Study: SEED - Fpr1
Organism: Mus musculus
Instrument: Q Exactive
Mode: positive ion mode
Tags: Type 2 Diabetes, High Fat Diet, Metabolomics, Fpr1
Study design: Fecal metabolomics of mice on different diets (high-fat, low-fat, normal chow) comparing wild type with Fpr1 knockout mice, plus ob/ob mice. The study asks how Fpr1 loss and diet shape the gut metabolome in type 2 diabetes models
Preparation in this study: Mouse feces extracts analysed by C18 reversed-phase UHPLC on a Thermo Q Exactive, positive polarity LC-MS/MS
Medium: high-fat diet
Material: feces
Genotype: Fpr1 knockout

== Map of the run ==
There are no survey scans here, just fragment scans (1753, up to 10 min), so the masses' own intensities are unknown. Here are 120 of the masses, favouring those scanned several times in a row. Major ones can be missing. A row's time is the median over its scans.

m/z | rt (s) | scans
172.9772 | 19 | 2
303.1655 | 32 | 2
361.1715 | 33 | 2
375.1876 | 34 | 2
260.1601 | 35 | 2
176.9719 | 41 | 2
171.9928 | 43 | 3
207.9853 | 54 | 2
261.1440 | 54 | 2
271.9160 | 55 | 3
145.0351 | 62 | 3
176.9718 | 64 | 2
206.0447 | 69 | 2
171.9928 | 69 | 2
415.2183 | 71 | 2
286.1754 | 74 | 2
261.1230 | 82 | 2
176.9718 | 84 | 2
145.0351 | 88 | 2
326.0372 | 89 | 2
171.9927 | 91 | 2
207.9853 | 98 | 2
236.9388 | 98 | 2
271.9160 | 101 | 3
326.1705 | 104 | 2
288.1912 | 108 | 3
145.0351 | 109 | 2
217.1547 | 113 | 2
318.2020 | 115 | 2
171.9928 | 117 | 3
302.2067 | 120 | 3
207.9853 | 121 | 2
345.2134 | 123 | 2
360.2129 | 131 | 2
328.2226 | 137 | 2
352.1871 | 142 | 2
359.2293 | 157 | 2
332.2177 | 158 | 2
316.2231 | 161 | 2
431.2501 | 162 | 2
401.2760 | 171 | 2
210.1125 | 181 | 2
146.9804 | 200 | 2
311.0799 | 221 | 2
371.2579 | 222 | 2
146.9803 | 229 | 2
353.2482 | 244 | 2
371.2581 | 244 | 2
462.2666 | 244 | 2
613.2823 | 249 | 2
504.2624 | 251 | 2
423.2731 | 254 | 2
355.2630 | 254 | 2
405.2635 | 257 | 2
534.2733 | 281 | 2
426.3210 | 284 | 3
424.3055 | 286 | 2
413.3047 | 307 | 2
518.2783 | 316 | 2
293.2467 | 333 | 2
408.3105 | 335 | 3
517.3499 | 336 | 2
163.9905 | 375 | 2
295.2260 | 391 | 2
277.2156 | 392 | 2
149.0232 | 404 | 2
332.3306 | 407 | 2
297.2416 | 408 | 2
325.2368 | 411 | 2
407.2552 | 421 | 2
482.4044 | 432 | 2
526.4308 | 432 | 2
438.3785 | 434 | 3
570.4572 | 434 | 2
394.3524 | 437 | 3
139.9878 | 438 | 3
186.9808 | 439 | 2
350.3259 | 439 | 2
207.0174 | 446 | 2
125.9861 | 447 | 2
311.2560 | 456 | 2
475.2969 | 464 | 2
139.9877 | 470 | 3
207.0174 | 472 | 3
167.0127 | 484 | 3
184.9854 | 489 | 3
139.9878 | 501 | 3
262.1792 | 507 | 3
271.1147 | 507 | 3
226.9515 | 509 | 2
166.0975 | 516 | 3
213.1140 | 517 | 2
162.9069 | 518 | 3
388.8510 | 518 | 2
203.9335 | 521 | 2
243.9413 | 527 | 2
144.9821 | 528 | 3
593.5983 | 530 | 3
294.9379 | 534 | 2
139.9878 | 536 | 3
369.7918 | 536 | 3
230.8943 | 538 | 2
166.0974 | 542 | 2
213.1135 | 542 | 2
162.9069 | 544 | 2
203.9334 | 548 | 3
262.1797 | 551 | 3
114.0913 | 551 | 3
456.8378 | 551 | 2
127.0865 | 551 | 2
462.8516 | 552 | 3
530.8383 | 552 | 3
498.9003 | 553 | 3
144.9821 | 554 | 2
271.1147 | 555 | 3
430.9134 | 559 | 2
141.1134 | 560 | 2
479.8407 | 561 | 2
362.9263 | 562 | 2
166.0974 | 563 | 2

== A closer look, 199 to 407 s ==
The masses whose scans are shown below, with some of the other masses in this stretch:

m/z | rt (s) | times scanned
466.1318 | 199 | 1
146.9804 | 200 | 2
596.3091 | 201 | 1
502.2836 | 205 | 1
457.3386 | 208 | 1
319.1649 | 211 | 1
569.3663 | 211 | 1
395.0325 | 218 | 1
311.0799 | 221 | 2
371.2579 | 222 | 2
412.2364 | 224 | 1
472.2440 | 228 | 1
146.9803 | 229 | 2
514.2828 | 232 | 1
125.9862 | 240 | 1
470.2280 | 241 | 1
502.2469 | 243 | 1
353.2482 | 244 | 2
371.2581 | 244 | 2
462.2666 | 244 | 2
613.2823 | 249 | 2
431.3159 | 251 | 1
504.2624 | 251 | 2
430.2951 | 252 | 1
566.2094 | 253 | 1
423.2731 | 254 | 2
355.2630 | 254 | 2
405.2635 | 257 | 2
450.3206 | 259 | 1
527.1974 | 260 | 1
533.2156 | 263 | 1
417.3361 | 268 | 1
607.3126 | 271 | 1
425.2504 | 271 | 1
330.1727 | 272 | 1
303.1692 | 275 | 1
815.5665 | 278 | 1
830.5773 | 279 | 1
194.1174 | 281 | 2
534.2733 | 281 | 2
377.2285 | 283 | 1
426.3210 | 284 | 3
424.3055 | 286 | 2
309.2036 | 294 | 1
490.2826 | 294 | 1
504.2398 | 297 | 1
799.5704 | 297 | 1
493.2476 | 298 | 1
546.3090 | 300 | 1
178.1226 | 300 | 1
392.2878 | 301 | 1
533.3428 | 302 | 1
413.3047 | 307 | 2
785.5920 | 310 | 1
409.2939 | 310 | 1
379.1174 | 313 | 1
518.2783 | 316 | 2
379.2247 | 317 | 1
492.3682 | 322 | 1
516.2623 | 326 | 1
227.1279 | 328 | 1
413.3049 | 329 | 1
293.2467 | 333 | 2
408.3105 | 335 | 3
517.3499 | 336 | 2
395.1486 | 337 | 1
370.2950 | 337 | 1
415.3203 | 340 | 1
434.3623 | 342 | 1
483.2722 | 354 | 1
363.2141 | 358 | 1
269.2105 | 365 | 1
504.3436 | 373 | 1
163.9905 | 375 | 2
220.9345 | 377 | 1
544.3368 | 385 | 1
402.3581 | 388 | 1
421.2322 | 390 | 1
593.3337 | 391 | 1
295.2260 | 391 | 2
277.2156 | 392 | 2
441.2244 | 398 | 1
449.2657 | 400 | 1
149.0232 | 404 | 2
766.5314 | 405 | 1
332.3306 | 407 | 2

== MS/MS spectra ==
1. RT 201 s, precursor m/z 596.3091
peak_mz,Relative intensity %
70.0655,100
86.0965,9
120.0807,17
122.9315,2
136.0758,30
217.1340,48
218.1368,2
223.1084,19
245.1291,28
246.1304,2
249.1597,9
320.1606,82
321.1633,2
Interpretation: The ion is C31H42N5O7+. Likely class: Polypeptides.
Fragment ions: 70.0655: C4H8N+; 86.0965: C5H12N+; 120.0807: C8H10N+; 136.0758: C8H10NO+; 217.1340: C13H17N2O+; 223.1084: C11H15N2O3+; 245.1291: C14H17N2O2+; 249.1597: C14H21N2O2+; 320.1606: C16H22N3O4+

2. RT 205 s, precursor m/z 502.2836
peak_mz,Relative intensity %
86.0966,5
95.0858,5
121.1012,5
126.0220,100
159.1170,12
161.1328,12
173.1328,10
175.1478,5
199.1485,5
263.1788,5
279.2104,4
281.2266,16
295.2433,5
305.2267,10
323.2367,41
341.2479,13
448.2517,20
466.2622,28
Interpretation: Ion C25H44NO7S+, likely [M+H]+ of C25H43NO7S; structure open. Likely class: Steroids and steroid derivatives.
Candidates for C25H43NO7S [M+H]+, with the chance of each: CC(CC(=O)NCCS(=O)(=O)O)C1CCC2C3C(O)C(O)C4CC(O)CCC4(C)C3CCC12C (in silico): 13%; CC(CC(=O)NCCS(=O)(=O)O)C1CCC2C3C(O)CC4CC(O)CCC4(C)C3CC(O)C12C: 6%; CC12CCC(O)CC1CC(O)C1C2CCC2(C)C(C(CO)CC(=O)NCCS(=O)(=O)O)CCC12 (in silico): 3%; other: 78%
Fragment ions: 86.0966: C5H12N+; 95.0858: C7H11+; 121.1012: C9H13+; 126.0220: C2H8NO3S+; 159.1170: C12H15+; 161.1328: C12H17+; 173.1328: C13H17+; 175.1478: C13H19+; 199.1485: C15H19+; 263.1788: C20H23+; 305.2267: C23H29+; 323.2367: C23H31O+; 341.2479: C23H33O2+; 448.2517: C25H38NO4S+ (loss of 3 H2O); 466.2622: C25H40NO5S+ (loss of 2 H2O)

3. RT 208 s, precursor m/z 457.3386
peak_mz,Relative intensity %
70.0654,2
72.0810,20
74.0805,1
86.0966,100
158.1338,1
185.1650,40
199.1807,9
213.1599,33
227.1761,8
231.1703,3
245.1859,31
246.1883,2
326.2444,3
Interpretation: The ion is C23H45N4O5+.
Fragment ions: 72.0810: C4H10N+; 86.0966: C5H12N+; 185.1650: C10H21N2O+; 199.1807: C11H23N2O+; 213.1599: C11H21N2O2+; 227.1761: C12H23N2O2+; 245.1859: C12H25N2O3+

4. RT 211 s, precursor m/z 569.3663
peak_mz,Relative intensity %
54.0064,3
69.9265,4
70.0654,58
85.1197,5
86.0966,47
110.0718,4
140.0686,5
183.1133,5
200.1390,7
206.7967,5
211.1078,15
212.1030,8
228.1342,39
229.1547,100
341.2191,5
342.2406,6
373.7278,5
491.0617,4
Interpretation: Ion C27H49N6O7+, likely [M+H]+ of C27H48N6O7; structure open.
Fragment ions: 70.0654: C4H8N+; 86.0966: C5H12N+; 183.1133: C9H15N2O2+; 200.1390: C9H18N3O2+; 211.1078: C10H15N2O3+; 212.1030: C9H14N3O3+; 228.1342: C10H18N3O3+; 229.1547: C11H21N2O3+; 341.2191: C16H29N4O4+

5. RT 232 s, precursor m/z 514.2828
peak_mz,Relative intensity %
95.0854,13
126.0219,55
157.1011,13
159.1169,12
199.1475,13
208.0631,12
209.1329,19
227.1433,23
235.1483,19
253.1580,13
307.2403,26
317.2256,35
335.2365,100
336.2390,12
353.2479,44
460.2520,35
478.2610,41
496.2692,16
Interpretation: The ion is C26H44NO7S+. Likely class: Steroids and steroid derivatives.
Fragment ions: 95.0854: C7H11+; 126.0219: C2H8NO3S+; 157.1011: C12H13+; 159.1169: C12H15+; 199.1475: C15H19+; 208.0631: C7H14NO4S+; 209.1329: C16H17+; 227.1433: C16H19O+; 235.1483: C18H19+; 253.1580: C18H21O+; 317.2256: C24H29+; 335.2365: C24H31O+; 353.2479: C24H33O2+; 460.2520: C26H38NO4S+ (loss of 3 H2O); 478.2610: C26H40NO5S+ (loss of 2 H2O)

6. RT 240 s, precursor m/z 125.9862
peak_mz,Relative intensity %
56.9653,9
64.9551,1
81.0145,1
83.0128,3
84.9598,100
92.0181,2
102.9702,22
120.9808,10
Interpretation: Probably not a sample metabolite as such: calcium adduct ion, CaC3H4NO2+.

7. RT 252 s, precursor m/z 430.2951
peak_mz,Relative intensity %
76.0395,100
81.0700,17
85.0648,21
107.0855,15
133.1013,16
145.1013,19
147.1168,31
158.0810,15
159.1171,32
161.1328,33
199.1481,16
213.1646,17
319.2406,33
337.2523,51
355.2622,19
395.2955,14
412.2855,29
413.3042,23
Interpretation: Likely glycohyocholic acid, CC(CCC(=O)NCC(=O)O)C1CCC2C3C(O)C(O)C4CC(O)CCC4(C)C3CCC12C (C26H43NO6, [M+H-2H2O]+). Likely class: Steroids and steroid derivatives.
Candidates for C26H43NO6 [M+H-2H2O]+, with the chance of each: glycohyocholic acid, CC(CCC(=O)NCC(=O)O)C1CCC2C3C(O)C(O)C4CC(O)CCC4(C)C3CCC12C: 85%; other: 15%
Fragment ions: 76.0395: C2H6NO2+; 81.0700: C6H9+; 85.0648: C5H9O+; 107.0855: C8H11+; 133.1013: C10H13+; 145.1013: C11H13+; 147.1168: C11H15+; 158.0810: C7H12NO3+; 159.1171: C12H15+; 161.1328: C12H17+; 199.1481: C15H19+; 213.1646: C16H21+; 337.2523: C24H33O+ (loss of C2H7NO3); 355.2622: C24H35O2+ (loss of C2H5NO2); 412.2855: C26H38NO3+ (loss of H2O)

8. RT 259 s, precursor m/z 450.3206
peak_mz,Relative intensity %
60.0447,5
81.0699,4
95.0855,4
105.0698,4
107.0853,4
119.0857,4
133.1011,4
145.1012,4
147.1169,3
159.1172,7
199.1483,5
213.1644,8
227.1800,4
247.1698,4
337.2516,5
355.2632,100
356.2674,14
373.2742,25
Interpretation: Tentative composition C26H44NO5+.
Fragment ions: 81.0699: C6H9+; 105.0698: C8H9+; 107.0853: C8H11+; 145.1012: C11H13+; 159.1172: C12H15+; 199.1483: C15H19+; 213.1644: C16H21+; 227.1800: C17H23+; 337.2516: C24H33O+; 355.2632: C24H35O2+; 373.2742: C24H37O3+ (loss of C2H7NO2)

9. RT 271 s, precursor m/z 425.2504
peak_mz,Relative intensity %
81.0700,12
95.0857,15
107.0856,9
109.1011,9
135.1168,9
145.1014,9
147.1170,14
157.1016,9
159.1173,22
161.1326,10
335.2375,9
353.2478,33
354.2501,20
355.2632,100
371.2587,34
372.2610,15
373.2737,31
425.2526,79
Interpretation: The ion is C21H38NaO7+. Another ion of the same compound would help confirm this. Some main peaks are unassigned, so the spectrum may be mixed.

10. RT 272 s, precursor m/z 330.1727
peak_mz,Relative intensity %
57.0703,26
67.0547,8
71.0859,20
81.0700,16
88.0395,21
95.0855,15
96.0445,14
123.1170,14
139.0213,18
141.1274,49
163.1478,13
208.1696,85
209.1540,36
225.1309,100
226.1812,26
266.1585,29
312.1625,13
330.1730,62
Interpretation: The ion is C16H28NO4S+. Likely class: Carboxylic acids and derivatives.
Fragment ions: 57.0703: C4H9+; 67.0547: C5H7+; 71.0859: C5H11+; 81.0700: C6H9+; 88.0395: C3H6NO2+; 95.0855: C7H11+; 96.0445: C5H6NO+; 123.1170: C9H15+; 139.0213: C7H7OS+ (loss of C9H21NO3); 141.1274: C9H17O+ (loss of C7H11NO3S); 163.1478: C12H19+ (loss of C4H9NO4S); 208.1696: C13H22NO+ (loss of C3H6O3S); 209.1540: C13H21O2+ (loss of C3H7NO2S); 225.1309: C13H21OS+ (loss of C3H7NO3); 312.1625: C16H26NO3S+ (loss of H2O); 330.1730: C16H28NO4S+ precursor

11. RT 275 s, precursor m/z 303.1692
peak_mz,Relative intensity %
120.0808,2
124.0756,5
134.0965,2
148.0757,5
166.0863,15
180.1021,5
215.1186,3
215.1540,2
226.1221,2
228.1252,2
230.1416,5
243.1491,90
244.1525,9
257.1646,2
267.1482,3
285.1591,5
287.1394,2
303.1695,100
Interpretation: Tentatively CCC1=C(C)C(=O)NC1=Cc1[nH]c(C)c(CCC(=O)O)c1C or a related isomer (C17H22N2O3, [M+H]+). Likely class: Tetrapyrroles and derivatives.
Candidates for C17H22N2O3 [M+H]+, with the chance of each: CCC1=C(C)C(=O)NC1=Cc1[nH]c(C)c(CCC(=O)O)c1C: 29%; CCC1=C(CC)C(=Cc2[nH]cc(CCC(=O)O)c2C)NC1=O: 5%; CCC1=C(C)C(=O)NC1=Cc1cc(C)c(CCCC(=O)O)[nH]1: 4%; other: 62%
Fragment ions: 124.0756: C7H10NO+ (loss of C10H13NO2); 148.0757: C9H10NO+ (loss of C8H13NO2); 166.0863: C9H12NO2+ (loss of C8H11NO); 180.1021: C10H14NO2+ (loss of C7H9NO); 243.1491: C15H19N2O+ (loss of C2H4O2); 285.1591: C17H21N2O2+ (loss of H2O); 303.1695: C17H23N2O3+ precursor

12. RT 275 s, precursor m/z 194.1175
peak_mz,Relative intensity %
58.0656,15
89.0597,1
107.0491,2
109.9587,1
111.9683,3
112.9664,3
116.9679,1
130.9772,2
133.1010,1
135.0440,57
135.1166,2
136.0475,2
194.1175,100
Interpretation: [M]+ of C11H16NO2; best candidate, uncertain: (4-carboxyphenyl)methyl-trimethylazanium, C[N+](C)(C)Cc1ccc(C(=O)O)cc1.
Candidates for C11H16NO2 [M]+, with the chance of each: (4-carboxyphenyl)methyl-trimethylazanium, C[N+](C)(C)Cc1ccc(C(=O)O)cc1: 57%; (3-carboxyphenyl)methyl-trimethylazanium, C[N+](C)(C)Cc1cccc(C(=O)O)c1: 6%; other: 37%
Fragment ions: 58.0656: C3H8N+ (loss of C8H8O2); 135.0440: C8H7O2+ (loss of C3H9N); 194.1175: C11H16NO2+ precursor

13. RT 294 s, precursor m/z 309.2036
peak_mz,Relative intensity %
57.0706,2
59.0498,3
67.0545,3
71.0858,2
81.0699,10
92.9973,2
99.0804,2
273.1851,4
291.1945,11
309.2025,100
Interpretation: Tentative composition C16H30NaO4+.
Fragment ions: 57.0706: C4H9+; 59.0498: C3H7O+; 67.0545: C5H7+; 71.0858: C5H11+; 81.0699: C6H9+; 99.0804: C6H11O+; 309.2025: C16H30NaO4+ precursor

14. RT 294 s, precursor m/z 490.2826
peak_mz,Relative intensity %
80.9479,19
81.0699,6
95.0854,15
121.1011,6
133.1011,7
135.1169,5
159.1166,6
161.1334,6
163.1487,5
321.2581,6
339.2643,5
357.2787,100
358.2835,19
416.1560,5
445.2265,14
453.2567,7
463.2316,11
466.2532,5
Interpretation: The ion is C24H44NO7S+.

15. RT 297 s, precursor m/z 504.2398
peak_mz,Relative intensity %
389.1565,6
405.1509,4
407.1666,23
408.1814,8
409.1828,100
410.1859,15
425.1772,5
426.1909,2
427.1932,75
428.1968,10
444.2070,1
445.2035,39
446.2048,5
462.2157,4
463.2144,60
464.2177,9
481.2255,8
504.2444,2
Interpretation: Formula candidates: C18H38N3O13+ 0.24. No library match.

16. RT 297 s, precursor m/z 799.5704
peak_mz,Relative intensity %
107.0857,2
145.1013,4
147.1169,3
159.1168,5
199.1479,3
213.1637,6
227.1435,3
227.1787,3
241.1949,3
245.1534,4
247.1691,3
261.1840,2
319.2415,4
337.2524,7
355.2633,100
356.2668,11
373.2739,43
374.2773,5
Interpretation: The ion is C48H79O9+. Another ion of the same compound would help confirm this.
Fragment ions: 159.1168: C12H15+; 213.1637: C16H21+; 245.1534: C16H21O2+; 319.2415: C24H31+; 337.2524: C24H33O+; 355.2633: C24H35O2+; 373.2739: C24H37O3+

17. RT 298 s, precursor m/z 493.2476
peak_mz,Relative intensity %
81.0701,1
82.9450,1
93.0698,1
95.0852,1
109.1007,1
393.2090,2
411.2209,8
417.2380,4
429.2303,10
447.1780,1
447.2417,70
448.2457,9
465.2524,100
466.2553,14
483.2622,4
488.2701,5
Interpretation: Losses from the precursor: CO to 465.2524, CH2O2 to 447.2417. Formula candidates: C24H37N4O5S+ 0.49. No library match.

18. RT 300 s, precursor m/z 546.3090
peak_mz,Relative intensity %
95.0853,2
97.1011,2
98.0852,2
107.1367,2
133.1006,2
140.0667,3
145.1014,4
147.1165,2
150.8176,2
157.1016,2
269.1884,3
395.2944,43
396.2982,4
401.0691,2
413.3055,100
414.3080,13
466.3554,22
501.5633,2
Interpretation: The ion is C27H48NO8S+. A better scan would help confirm this.

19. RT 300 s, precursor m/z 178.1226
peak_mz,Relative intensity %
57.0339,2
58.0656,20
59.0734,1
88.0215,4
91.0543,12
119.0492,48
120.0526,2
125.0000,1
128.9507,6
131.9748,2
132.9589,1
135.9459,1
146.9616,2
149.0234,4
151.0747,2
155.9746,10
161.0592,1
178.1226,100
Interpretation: The ion is C11H16NO+. A better scan would help confirm this.
Candidates for C11H16NO [M]+, with the chance of each: (2-formylphenyl)methyl-trimethylazanium, C[N+](C)(C)Cc1ccccc1C=O: 25%; trimethyl(phenacyl)azanium, C[N+](C)(C)CC(=O)c1ccccc1: 15%; (3-formylphenyl)methyl-trimethylazanium, C[N+](C)(C)Cc1cccc(C=O)c1: 9%; (4-formylphenyl)methyl-trimethylazanium, C[N+](C)(C)Cc1ccc(C=O)cc1: 6%; other: 45%
Fragment ions: 57.0339: C3H5O+ (loss of C8H11N); 58.0656: C3H8N+ (loss of C8H8O); 91.0543: C7H7+ (loss of C4H9NO); 119.0492: C8H7O+ (loss of C3H9N); 178.1226: C11H16NO+ precursor

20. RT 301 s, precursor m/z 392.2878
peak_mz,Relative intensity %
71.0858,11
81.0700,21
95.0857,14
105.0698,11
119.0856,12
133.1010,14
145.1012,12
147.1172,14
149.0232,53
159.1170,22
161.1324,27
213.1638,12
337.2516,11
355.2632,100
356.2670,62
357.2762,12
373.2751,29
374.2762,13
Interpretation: Ion C24H39O4+, likely [M+H]+ of C24H38O4; structure open. Likely class: Steroids and steroid derivatives. What was isolated is the M+1 isotope of that ion.

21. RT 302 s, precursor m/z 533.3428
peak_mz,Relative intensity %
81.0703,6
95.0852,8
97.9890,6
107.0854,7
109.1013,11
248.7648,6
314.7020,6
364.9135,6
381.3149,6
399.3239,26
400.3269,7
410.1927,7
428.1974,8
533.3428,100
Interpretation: Tentative composition C29H50NaO7+. A better scan would help confirm this.
Fragment ions: 81.0703: C6H9+; 95.0852: C7H11+; 107.0854: C8H11+; 109.1013: C8H13+; 381.3149: C27H41O+; 399.3239: C25H44NaO2+ (loss of C4H6O5); 533.3428: C29H50NaO7+ precursor

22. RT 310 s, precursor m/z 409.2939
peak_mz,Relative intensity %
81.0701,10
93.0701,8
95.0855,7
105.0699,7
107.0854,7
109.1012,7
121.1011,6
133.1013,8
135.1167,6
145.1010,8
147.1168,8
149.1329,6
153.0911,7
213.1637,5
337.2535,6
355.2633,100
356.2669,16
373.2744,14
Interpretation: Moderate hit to cholic acid, CC(CCC(=O)O)C1CCC2C3C(O)CC4CC(O)CCC4(C)C3CC(O)C12C; C24H40O5 as [M+H]+. The formula is firmer than the structure. Ambiguous: Cygnocholic acid (CC(CCC(=O)O)C1CC(O)C2C3C(O)CC4CC(O)CCC4(C)C3CCC12C) fits too. Class: Lipids and lipid-like molecules / Steroids and steroid derivatives.
Fragment ions: 81.0701: C6H9+; 95.0855: C7H11+; 105.0699: C8H9+; 107.0854: C8H11+; 109.1012: C8H13+; 121.1011: C9H13+; 133.1013: C10H13+; 135.1167: C10H15+; 145.1010: C11H13+; 147.1168: C11H15+; 213.1637: C16H21+; 337.2535: C24H33O+; 355.2633: C24H35O2+ (loss of 3 H2O); 373.2744: C24H37O3+ (loss of 2 H2O)

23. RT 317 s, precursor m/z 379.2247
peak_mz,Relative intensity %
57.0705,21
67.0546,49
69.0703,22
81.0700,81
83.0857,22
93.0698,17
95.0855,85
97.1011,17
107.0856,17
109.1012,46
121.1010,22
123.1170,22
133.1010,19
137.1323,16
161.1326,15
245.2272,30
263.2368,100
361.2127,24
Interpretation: Low-mass fragments fit 161.1326 C12H17+, 137.1323 C10H17+, 133.1010 C10H13+, 123.1170 C9H15+, 121.1010 C9H13+, 109.1012 C8H13+, 107.0856 C8H11+, 97.1011 C7H13+, 95.0855 C7H11+, 93.0698 C7H9+, 83.0857 C6H11+, 81.0700 C6H9+, 69.0703 C5H9+, 67.0546 C5H7+. Formula candidates: C23H32NaO3+ 0.11. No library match.

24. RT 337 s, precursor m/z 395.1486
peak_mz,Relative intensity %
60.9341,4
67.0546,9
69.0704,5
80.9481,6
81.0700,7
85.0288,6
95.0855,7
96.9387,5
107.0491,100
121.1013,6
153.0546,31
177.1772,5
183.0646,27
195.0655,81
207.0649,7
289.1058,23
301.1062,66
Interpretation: The ion is C23H23O6+. Likely class: Diarylheptanoids.
Fragment ions: 67.0546: C5H7+; 69.0704: C5H9+; 81.0700: C6H9+; 85.0288: C4H5O2+; 95.0855: C7H11+; 107.0491: C7H7O+; 121.1013: C9H13+; 153.0546: C8H9O3+; 183.0646: C9H11O4+; 195.0655: C10H11O4+; 207.0649: C11H11O4+ (loss of C12H12O2); 301.1062: C17H17O5+ (loss of C6H6O)

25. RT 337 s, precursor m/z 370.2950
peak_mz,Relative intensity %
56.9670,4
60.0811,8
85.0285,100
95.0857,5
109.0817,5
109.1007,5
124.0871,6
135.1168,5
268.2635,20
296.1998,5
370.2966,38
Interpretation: The ion is C21H40NO4+. Likely class: Fatty Acyls.
Fragment ions: 60.0811: C3H10N+; 85.0285: C4H5O2+; 95.0857: C7H11+; 109.1007: C8H13+; 135.1168: C10H15+; 268.2635: C17H34NO+ (loss of C4H6O3); 370.2966: C21H40NO4+ precursor

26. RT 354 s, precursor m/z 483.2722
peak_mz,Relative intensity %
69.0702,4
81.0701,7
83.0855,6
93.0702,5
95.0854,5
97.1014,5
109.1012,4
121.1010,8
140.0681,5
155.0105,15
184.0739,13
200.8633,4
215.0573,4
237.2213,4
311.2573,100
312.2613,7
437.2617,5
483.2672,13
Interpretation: Ion C22H44O9P+, likely [M+H]+ of C22H43O9P; structure open. Likely class: Glycerophospholipids.
Fragment ions: 81.0701: C6H9+; 83.0855: C6H11+; 93.0702: C7H9+; 95.0854: C7H11+; 97.1014: C7H13+; 109.1012: C8H13+; 121.1010: C9H13+; 155.0105: C3H8O5P+; 237.2213: C16H29O+; 311.2573: C19H35O3+ (loss of C3H9O6P); 483.2672: C22H44O9P+ precursor

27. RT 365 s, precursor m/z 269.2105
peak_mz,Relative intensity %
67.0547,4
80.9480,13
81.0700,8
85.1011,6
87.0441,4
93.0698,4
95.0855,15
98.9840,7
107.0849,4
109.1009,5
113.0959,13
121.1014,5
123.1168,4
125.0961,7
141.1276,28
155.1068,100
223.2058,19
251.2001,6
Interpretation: The ion is C16H29O3+.
Fragment ions: 81.0700: C6H9+ (loss of C10H20O3); 85.1011: C6H13+ (loss of C10H16O3); 87.0441: C4H7O2+ (loss of C12H22O); 93.0698: C7H9+ (loss of C9H20O3); 95.0855: C7H11+ (loss of C9H18O3); 109.1009: C8H13+ (loss of C8H16O3); 113.0959: C7H13O+ (loss of C9H16O2); 121.1014: C9H13+ (loss of C7H16O3); 123.1168: C9H15+ (loss of C7H14O3); 125.0961: C8H13O+ (loss of C8H16O2); 141.1276: C9H17O+ (loss of C7H12O2); 155.1068: C9H15O2+ (loss of C7H14O); 223.2058: C15H27O+ (loss of CH2O2); 251.2001: C16H27O2+ (loss of H2O)

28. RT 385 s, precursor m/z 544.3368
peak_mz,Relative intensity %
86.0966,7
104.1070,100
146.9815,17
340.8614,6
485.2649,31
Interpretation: Ion C26H52NNaO7P+, likely [M+Na]+ of C26H52NO7P; structure open. Likely class: Glycerophospholipids.
Fragment ions: 86.0966: C5H12N+; 104.1070: C5H14NO+; 146.9815: C2H5NaO4P+; 485.2649: C23H43NaO7P+ (loss of C3H9N)

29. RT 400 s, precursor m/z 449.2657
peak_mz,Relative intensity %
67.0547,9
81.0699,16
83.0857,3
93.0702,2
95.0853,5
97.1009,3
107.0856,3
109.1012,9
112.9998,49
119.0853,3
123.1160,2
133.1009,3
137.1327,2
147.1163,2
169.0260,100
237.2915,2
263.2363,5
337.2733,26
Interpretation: Ion C22H42O7P+, likely [M+H]+ of C22H41O7P; structure open. Likely class: Glycerophospholipids.
Candidates for C22H41O7P [M+H]+, with the chance of each: CCCCCC=CCC=CCCCCCCCC(=O)OCC(O)COP(=O)(O)OC: 44%; CCCCCC=CCC=CCCCCCCCC(=O)OC(CO)COP(=O)(O)OC (in silico): 5%; other: 51%
Fragment ions: 67.0547: C5H7+; 81.0699: C6H9+; 95.0853: C7H11+; 109.1012: C8H13+; 112.9998: CH6O4P+; 169.0260: C4H10O5P+; 263.2363: C18H31O+ (loss of C4H11O6P); 337.2733: C21H37O3+ (loss of CH5O4P)

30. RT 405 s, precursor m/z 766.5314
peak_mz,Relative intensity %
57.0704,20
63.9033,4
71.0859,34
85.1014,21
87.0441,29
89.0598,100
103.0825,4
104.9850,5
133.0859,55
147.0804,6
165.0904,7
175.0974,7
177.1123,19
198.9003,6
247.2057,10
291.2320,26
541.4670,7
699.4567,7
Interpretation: Tentatively CCCCCCCCCc1ccc(OCCOCCOCCOCCOCCOCCOCCOCCOCCOCCOCCOCCO)cc1 or a related isomer (C39H72O13, [M+NH4]+). Likely class: Phenol ethers.
Candidates for C39H72O13 [M+NH4]+, with the chance of each: CCCCCCCCCc1ccc(OCCOCCOCCOCCOCCOCCOCCOCCOCCOCCOCCOCCO)cc1: 34%; CCCCCCC(C)(C)c1ccc(OCCOCCOCCOCCOCCOCCOCCOCCOCCOCCOCCOCCO)cc1: 10%; CCC(C)CCC(CC)c1ccc(OCCOCCOCCOCCOCCOCCOCCOCCOCCOCCOCCOCCO)cc1: 6%; CCCCC(CCCC)c1ccc(OCCOCCOCCOCCOCCOCCOCCOCCOCCOCCOCCOCCO)cc1: 3%; other: 47%
Fragment ions: 57.0704: C4H9+; 71.0859: C5H11+; 85.1014: C6H13+; 87.0441: C4H7O2+; 89.0598: C4H9O2+; 133.0859: C6H13O3+; 147.0804: C10H11O+; 165.0904: C10H13O2+; 175.0974: C8H15O4+; 177.1123: C8H17O4+; 247.2057: C17H27O+; 291.2320: C19H31O2+

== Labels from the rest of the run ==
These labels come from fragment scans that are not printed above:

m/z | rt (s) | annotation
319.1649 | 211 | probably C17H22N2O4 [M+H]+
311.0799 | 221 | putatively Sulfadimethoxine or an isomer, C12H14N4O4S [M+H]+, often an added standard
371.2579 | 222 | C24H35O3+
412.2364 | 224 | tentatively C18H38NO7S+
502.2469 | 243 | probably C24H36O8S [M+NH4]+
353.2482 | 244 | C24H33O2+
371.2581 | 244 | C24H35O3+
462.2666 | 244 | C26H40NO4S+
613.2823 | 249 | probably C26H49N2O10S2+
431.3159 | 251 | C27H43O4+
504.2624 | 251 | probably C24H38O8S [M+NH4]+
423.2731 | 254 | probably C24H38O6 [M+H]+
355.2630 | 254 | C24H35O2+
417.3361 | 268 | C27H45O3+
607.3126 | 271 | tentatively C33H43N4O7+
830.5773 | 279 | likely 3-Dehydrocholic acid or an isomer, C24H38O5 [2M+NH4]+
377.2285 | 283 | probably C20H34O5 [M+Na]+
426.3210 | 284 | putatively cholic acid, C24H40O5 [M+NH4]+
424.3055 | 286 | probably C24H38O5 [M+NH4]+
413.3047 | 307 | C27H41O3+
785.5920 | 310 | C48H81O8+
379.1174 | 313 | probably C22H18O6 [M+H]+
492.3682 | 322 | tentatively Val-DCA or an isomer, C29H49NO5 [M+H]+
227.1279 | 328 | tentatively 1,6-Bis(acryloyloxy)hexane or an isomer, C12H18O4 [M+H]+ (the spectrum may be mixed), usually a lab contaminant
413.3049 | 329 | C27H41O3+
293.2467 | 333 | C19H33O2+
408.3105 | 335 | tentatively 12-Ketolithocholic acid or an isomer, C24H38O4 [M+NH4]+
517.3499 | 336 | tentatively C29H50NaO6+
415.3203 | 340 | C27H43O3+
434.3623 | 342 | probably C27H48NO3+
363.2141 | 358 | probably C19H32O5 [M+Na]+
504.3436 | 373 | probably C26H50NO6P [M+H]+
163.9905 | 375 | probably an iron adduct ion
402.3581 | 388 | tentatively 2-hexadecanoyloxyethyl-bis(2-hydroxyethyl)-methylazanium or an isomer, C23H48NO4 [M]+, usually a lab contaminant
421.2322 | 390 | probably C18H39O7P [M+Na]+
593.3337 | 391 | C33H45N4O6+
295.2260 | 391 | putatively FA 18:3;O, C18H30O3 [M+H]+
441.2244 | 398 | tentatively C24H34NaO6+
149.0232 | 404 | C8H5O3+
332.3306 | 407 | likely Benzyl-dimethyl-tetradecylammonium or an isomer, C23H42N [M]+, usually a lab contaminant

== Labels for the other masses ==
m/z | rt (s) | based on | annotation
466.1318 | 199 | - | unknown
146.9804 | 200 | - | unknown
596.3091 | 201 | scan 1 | C31H42N5O7+
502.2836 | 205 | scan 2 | probably C25H43NO7S [M+H]+
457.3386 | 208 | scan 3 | C23H45N4O5+
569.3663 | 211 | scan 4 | probably C27H48N6O7 [M+H]+
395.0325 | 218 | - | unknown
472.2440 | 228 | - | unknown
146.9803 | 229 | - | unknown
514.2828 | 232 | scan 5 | C26H44NO7S+
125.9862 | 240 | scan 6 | probably a calcium adduct ion
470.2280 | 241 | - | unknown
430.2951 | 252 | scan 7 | likely glycohyocholic acid, C26H43NO6 [M+H-2H2O]+
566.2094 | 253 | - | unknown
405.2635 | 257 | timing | probably [M+H-H2O]+ of the molecule that gives 423.2731 (C24H38O6)
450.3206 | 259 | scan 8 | tentatively C26H44NO5+
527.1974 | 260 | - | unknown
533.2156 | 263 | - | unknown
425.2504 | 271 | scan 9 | probably C21H38NaO7+ (the spectrum may be mixed)
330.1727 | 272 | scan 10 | C16H28NO4S+
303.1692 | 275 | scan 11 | tentatively CCC1=C(C)C(=O)NC1=Cc1[nH]c(C)c(CCC(=O)O)c1C or an isomer, C17H22N2O3 [M+H]+
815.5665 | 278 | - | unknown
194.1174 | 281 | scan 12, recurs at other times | tentatively (4-carboxyphenyl)methyl-trimethylazanium, C11H16NO2 [M]+, usually a lab contaminant (perhaps background, or a peak's tail)
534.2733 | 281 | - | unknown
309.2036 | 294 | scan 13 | tentatively C16H30NaO4+
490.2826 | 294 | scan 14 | probably C24H44NO7S+
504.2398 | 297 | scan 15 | unknown
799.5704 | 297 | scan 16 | probably C48H79O9+
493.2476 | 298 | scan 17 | unknown
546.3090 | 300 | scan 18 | probably C27H48NO8S+
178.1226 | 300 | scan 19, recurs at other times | probably C11H16NO+ (perhaps background, or a peak's tail)
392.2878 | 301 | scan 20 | perhaps an isotope peak of C24H39O4+
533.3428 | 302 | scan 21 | tentatively C29H50NaO7+
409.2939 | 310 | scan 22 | tentatively cholic acid or an isomer, C24H40O5 [M+H]+
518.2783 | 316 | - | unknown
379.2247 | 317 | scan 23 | unknown
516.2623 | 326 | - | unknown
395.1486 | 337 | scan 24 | C23H23O6+
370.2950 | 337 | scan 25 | C21H40NO4+
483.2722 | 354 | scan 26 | probably C22H43O9P [M+H]+
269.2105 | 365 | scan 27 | C16H29O3+
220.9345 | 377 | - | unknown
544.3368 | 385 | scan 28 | probably C26H52NO7P [M+Na]+
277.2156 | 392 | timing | probably [M+H-H2O]+ of the molecule that gives 295.2260 (putatively FA 18:3;O)
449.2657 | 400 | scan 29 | probably C22H41O7P [M+H]+
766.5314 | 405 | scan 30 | tentatively CCCCCCCCCc1ccc(OCCOCCOCCOCCOCCOCCOCCOCCOCCOCCOCCOCCO)cc1 or an isomer, C39H72O13 [M+NH4]+, usually a lab contaminant

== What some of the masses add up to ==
- At 254 s, 2 masses probably come from one molecule, C24H38O6: 423.2731 [M+H]+ and 405.2635 [M+H-H2O]+.
- At 391 s, 2 masses probably come from one molecule, putatively FA 18:3;O (C18H30O3): 295.2260 [M+H]+ and 277.2156 [M+H-H2O]+.